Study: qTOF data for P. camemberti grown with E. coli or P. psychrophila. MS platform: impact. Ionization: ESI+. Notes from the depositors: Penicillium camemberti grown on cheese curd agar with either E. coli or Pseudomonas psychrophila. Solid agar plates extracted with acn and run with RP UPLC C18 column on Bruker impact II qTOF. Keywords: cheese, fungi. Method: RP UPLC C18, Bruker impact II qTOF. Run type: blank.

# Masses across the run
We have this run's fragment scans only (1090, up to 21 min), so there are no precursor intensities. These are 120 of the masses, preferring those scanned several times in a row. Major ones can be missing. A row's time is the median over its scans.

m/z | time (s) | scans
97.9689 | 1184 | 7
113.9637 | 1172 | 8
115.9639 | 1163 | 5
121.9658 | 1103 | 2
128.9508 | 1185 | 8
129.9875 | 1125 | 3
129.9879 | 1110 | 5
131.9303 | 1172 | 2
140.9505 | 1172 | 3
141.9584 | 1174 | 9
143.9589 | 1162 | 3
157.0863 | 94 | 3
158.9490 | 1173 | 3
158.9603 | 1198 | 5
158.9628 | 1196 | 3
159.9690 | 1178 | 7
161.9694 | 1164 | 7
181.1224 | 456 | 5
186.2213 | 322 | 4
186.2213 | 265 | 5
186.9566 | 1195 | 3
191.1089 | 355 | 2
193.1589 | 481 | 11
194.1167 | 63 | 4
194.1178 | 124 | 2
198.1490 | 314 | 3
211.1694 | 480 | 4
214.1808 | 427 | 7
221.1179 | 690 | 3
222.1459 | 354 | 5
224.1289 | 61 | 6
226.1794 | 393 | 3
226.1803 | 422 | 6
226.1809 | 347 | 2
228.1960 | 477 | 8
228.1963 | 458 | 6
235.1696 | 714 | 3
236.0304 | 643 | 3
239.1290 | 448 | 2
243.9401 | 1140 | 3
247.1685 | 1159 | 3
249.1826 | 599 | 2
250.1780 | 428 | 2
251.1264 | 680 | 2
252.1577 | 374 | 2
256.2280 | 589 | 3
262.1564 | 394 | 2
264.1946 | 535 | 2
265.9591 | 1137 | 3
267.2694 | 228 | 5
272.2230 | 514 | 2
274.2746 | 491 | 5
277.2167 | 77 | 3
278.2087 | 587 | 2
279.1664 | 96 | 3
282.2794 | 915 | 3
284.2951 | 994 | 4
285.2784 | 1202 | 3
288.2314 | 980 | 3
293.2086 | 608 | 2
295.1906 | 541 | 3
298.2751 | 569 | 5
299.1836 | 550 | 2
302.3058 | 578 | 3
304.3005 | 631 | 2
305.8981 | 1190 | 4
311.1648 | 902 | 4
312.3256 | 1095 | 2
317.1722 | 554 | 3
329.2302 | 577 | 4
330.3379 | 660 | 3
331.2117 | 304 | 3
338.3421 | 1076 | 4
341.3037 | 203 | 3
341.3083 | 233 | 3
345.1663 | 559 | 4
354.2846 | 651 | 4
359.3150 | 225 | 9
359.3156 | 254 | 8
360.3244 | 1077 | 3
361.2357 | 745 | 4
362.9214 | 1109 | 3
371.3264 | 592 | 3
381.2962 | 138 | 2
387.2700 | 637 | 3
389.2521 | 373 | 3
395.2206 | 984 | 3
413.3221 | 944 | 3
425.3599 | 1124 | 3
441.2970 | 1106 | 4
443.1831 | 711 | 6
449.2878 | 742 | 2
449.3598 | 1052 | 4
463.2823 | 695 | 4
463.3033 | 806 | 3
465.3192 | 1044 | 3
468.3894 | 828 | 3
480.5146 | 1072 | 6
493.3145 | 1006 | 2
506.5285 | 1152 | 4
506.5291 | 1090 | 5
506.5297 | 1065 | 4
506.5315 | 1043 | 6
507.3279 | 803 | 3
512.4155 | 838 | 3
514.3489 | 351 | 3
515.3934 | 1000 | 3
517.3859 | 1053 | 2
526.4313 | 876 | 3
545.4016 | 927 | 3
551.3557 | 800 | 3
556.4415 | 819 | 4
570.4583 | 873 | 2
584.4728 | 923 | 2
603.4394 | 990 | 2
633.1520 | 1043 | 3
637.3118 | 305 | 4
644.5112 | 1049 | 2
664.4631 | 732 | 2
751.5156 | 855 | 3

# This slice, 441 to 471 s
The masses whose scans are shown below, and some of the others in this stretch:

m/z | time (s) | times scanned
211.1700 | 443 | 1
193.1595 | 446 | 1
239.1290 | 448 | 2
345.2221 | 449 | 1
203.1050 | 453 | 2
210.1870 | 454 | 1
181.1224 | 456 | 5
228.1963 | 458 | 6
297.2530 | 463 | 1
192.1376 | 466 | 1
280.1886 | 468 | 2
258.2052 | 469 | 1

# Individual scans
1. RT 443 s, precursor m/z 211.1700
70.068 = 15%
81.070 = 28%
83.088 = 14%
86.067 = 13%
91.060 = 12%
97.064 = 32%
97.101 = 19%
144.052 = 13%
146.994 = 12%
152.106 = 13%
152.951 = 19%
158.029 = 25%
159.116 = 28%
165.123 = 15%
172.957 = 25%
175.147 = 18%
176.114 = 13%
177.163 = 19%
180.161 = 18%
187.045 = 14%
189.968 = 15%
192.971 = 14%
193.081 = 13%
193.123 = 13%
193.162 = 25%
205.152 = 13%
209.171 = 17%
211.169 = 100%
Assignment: Best ion formula, uncertain: C13H23O2+.

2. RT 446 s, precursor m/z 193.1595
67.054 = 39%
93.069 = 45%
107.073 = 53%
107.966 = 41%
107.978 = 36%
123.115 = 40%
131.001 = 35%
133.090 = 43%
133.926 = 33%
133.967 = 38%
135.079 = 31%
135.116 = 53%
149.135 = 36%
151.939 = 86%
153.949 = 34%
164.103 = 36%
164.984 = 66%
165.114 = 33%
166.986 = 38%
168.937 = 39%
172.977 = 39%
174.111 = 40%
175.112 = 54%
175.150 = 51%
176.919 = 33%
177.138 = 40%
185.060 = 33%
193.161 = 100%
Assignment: Best ion formula, uncertain: C13H21O+. Another ion of the same compound would help confirm this. Some main peaks are unassigned, so the spectrum may be mixed.

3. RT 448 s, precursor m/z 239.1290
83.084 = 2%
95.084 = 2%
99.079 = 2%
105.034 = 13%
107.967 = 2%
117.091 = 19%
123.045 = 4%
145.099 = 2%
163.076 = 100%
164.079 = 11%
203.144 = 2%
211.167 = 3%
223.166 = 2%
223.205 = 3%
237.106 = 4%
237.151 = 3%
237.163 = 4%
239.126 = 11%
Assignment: Likely formula C13H18O4 ([M+H]+, ion C13H19O4+).
Annotated peaks:
- 105.034 C7H5O+
- 117.091 C6H13O2+
- 163.076 C10H11O2+ (C3H8O2 lost)
- 239.126 precursor

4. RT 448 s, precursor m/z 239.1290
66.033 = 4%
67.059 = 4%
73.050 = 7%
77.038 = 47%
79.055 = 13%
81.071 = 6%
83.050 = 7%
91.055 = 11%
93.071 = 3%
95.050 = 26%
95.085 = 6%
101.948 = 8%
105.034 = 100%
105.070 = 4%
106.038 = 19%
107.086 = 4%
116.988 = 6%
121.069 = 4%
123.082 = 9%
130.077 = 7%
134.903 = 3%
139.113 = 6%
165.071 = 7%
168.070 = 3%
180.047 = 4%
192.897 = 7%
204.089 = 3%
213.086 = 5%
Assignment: Best ion formula, uncertain: C13H19O4+.
Annotated peaks:
- 77.038 C6H5+
- 81.071 C6H9+
- 91.055 C7H7+
- 95.050 C6H7O+
- 95.085 C7H11+
- 105.034 C7H5O+
- 105.070 C8H9+

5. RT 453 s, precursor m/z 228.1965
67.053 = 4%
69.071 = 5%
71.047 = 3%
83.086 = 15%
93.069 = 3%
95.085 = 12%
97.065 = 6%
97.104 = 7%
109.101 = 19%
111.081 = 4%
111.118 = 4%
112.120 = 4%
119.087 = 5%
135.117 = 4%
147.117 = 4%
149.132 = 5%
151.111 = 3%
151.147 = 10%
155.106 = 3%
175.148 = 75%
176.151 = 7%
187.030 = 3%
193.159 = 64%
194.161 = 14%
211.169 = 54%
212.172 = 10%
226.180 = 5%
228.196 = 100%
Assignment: Ion formula C13H26NO2+; adduct and structure open. Likely class: Fatty Acyls.
Annotated peaks:
- 69.071 C5H9+
- 83.086 C6H11+
- 93.069 C7H9+
- 95.085 C7H11+
- 97.065 C6H9O+
- 109.101 C8H13+
- 111.081 C7H11O+
- 111.118 C8H15+
- 135.117 C10H15+
- 147.117 C11H15+
- 151.111 C10H15O+
- 151.147 C11H19+ (C2H7NO2 lost)
- 155.106 C9H15O2+ (C4H11N lost)
- 175.148 C13H19+ (2 H2O + NH3 lost)
- 193.159 C13H21O+ (H2O + NH3 lost)
- 211.169 C13H23O2+ (NH3 lost)
- 228.196 precursor

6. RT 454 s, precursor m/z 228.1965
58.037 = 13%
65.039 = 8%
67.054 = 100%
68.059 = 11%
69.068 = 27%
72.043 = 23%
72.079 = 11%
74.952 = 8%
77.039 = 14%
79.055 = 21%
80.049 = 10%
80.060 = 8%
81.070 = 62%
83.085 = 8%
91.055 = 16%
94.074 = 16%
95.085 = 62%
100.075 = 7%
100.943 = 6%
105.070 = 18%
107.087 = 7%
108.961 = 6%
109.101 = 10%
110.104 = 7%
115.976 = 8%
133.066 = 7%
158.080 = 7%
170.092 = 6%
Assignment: Ion formula C13H26NO2+; adduct and structure open.
Annotated peaks:
- 65.039 C5H5+
- 67.054 C5H7+
- 77.039 C6H5+
- 79.055 C6H7+
- 80.049 C5H6N+
- 81.070 C6H9+
- 83.085 C6H11+
- 95.085 C7H11+
- 100.075 C5H10NO+
- 105.070 C8H9+
- 109.101 C8H13+

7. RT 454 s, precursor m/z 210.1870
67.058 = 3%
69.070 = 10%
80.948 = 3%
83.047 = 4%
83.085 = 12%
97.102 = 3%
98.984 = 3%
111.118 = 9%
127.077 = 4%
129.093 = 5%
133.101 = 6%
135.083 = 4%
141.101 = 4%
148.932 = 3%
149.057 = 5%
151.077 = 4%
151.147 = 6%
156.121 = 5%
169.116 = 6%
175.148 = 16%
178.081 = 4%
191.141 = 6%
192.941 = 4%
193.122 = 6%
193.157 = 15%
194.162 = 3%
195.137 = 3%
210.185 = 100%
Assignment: Best ion formula, uncertain: C13H24NO+.

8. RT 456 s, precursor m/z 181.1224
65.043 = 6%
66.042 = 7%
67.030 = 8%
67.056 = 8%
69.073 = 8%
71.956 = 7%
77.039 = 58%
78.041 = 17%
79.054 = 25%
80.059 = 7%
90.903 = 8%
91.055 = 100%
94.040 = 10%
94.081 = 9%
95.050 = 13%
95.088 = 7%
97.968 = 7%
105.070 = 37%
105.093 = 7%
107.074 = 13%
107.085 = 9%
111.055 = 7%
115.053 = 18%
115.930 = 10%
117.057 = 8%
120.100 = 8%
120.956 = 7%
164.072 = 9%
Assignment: Ion formula C11H17O2+; adduct and structure open.
Annotated peaks:
- 77.039 C6H5+
- 79.054 C6H7+
- 91.055 C7H7+ (C4H10O2 lost)
- 94.040 C6H6O+•
- 105.070 C8H9+ (C3H8O2 lost)
- 107.085 C8H11+ (C3H6O2 lost)
Ranked candidates for C11H16O2 [M+H]+:
- Dihydroactinidiolide, CC1(C)CCCC2(C)OC(=O)C=C12: 0.18
- not listed: 0.82

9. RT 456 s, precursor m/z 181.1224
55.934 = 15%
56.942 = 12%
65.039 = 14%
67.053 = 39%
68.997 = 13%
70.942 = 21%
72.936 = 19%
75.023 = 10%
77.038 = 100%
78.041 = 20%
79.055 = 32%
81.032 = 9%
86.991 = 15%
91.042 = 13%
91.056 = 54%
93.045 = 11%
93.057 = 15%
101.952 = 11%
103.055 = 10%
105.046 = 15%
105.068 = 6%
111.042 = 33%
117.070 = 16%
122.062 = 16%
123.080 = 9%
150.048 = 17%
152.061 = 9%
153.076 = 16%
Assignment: Best ion formula, uncertain: C11H17O2+. A better scan would help confirm this.

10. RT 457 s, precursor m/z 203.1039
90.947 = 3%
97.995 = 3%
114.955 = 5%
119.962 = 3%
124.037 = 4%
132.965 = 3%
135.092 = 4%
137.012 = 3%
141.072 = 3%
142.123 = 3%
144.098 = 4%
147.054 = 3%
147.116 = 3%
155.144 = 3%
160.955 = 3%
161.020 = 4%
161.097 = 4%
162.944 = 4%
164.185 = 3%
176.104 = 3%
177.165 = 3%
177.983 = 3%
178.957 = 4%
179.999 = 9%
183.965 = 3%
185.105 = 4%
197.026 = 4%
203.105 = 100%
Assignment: Best ion formula, uncertain: C11H16NaO2+. Another ion of the same compound would help confirm this.

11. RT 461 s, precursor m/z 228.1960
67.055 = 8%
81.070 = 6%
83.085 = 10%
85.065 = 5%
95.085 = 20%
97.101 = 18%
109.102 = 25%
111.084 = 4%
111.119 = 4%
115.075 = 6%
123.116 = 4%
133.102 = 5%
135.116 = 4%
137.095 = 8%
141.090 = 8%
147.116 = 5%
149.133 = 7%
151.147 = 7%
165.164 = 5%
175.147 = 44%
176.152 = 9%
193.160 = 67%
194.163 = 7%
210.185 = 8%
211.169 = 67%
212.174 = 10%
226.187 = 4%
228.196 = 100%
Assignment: Likely formula C13H25NO2 ([M+H]+, ion C13H26NO2+). Likely class: Fatty Acyls.
Annotated peaks:
- 67.055 C5H7+
- 81.070 C6H9+
- 83.085 C6H11+
- 85.065 C5H9O+
- 95.085 C7H11+
- 97.101 C7H13+
- 109.102 C8H13+
- 115.075 C6H11O2+
- 123.116 C9H15+
- 135.116 C10H15+
- 149.133 C11H17+
- 151.147 C11H19+ (C2H7NO2 lost)
- 165.164 C12H21+ (CH5NO2 lost)
- 175.147 C13H19+ (2 H2O + NH3 lost)
- 193.160 C13H21O+ (H2O + NH3 lost)
- 210.185 C13H24NO+ (H2O lost)
- 211.169 C13H23O2+ (NH3 lost)
- 228.196 precursor
Ranked candidates for C13H25NO2 [M+H]+:
- 13-aminotridec-8-enoic acid, NCCCCC=CCCCCCCC(=O)O: 0.39
- not listed: 0.61

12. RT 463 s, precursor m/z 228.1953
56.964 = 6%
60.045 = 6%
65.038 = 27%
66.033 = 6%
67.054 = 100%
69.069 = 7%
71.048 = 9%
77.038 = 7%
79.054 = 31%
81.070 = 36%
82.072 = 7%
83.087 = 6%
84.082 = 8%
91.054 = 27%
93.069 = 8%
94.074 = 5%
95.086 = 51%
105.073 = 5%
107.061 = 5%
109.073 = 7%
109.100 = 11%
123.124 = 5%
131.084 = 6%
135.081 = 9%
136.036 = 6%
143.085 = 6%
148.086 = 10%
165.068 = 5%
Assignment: Best ion formula, uncertain: C13H26NO2+.
Annotated peaks:
- 60.045 C2H6NO+
- 65.038 C5H5+
- 66.033 C4H4N+
- 67.054 C5H7+
- 69.069 C5H9+
- 71.048 C4H7O+
- 77.038 C6H5+
- 79.054 C6H7+
- 81.070 C6H9+
- 91.054 C7H7+
- 93.069 C7H9+
- 95.086 C7H11+
- 109.100 C8H13+

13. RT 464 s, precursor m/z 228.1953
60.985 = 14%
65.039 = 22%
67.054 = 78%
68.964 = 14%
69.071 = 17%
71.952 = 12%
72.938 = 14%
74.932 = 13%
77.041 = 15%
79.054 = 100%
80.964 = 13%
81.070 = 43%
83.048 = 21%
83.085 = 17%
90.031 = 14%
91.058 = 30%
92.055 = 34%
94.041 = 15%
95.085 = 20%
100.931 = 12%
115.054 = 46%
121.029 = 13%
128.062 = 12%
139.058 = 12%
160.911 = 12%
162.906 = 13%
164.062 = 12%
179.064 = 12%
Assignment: Best ion formula, uncertain: C13H26NO2+.

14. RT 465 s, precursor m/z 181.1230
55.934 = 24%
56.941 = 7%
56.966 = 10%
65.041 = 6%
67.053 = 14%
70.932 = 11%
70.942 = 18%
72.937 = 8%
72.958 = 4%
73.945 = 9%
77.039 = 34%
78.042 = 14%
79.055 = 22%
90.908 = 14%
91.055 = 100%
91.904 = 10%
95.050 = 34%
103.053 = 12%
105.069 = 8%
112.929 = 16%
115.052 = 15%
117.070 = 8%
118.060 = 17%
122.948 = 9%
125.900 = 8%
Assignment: Likely formula C11H16O2 ([M+H]+, ion C11H17O2+).

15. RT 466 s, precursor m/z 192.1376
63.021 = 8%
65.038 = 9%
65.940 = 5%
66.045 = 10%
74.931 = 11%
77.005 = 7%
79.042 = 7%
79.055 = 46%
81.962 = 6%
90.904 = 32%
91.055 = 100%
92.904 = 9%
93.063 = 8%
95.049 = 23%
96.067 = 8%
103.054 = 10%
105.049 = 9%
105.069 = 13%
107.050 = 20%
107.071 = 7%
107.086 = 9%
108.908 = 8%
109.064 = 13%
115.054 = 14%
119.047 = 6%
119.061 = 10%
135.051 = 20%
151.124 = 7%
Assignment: Best ion formula, uncertain: C12H18NO+.
Annotated peaks:
- 65.038 C5H5+
- 79.055 C6H7+
- 91.055 C7H7+
- 95.049 C6H7O+ (C6H11N lost)
- 103.054 C8H7+ (C4H11NO lost)
- 105.069 C8H9+ (C4H9NO lost)
- 107.050 C7H7O+ (C5H11N lost)
- 107.086 C8H11+ (C4H7NO lost)
- 109.064 C7H9O+ (C5H9N lost)
- 115.054 C9H7+

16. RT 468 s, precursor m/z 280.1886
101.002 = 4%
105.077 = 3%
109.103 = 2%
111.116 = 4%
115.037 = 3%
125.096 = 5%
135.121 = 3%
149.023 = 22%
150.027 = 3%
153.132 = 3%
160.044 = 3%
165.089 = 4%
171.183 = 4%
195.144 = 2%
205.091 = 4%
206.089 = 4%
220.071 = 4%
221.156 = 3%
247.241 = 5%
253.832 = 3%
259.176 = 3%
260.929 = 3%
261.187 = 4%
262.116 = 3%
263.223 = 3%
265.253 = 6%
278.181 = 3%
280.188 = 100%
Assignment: Best ion formula, uncertain: C14H27NNaO3+. Another ion of the same compound would help confirm this.

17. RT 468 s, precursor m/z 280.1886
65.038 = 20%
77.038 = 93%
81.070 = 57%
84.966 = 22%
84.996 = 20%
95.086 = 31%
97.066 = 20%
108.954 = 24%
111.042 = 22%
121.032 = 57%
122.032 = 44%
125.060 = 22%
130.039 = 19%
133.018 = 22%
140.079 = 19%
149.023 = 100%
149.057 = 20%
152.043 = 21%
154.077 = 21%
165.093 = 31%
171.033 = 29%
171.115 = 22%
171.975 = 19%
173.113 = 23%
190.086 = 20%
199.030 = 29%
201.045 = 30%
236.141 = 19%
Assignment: Best ion formula, uncertain: C14H27NNaO3+. Another ion of the same compound would help confirm this.

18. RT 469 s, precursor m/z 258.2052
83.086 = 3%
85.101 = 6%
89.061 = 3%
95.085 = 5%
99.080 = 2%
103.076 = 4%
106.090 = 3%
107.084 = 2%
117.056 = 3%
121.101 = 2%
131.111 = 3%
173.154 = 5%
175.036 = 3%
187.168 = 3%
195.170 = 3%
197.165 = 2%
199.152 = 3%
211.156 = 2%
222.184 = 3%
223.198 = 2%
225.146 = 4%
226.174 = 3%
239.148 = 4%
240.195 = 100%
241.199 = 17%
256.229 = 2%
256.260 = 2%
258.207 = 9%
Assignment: Best ion formula, uncertain: C14H28NO3+.
Annotated peaks:
- 85.101 C6H13+
- 95.085 C7H11+
- 173.154 C10H21O2+ (C4H7NO lost)
- 240.195 C14H26NO2+ (H2O lost)
- 258.207 precursor

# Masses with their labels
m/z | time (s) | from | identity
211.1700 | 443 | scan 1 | tentatively C13H23O2+
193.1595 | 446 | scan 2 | tentatively C13H21O+ (the spectrum may be mixed)
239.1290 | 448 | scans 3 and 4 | probably C13H18O4 [M+H]+
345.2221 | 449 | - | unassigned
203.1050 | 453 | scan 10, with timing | probably [M+Na]+ of the molecule that gives 181.1224 (C11H16O2)
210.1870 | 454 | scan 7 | tentatively C13H24NO+
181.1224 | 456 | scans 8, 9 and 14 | probably C11H16O2 [M+H]+
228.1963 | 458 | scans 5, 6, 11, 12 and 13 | probably C13H25NO2 [M+H]+
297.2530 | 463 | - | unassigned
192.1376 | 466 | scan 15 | tentatively C12H18NO+
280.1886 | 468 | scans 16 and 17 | tentatively C14H27NNaO3+
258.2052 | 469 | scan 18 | tentatively C14H28NO3+

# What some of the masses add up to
- At 456 s, 2 masses probably come from one molecule, C11H16O2: 181.1224 [M+H]+ and 203.1050 [M+Na]+.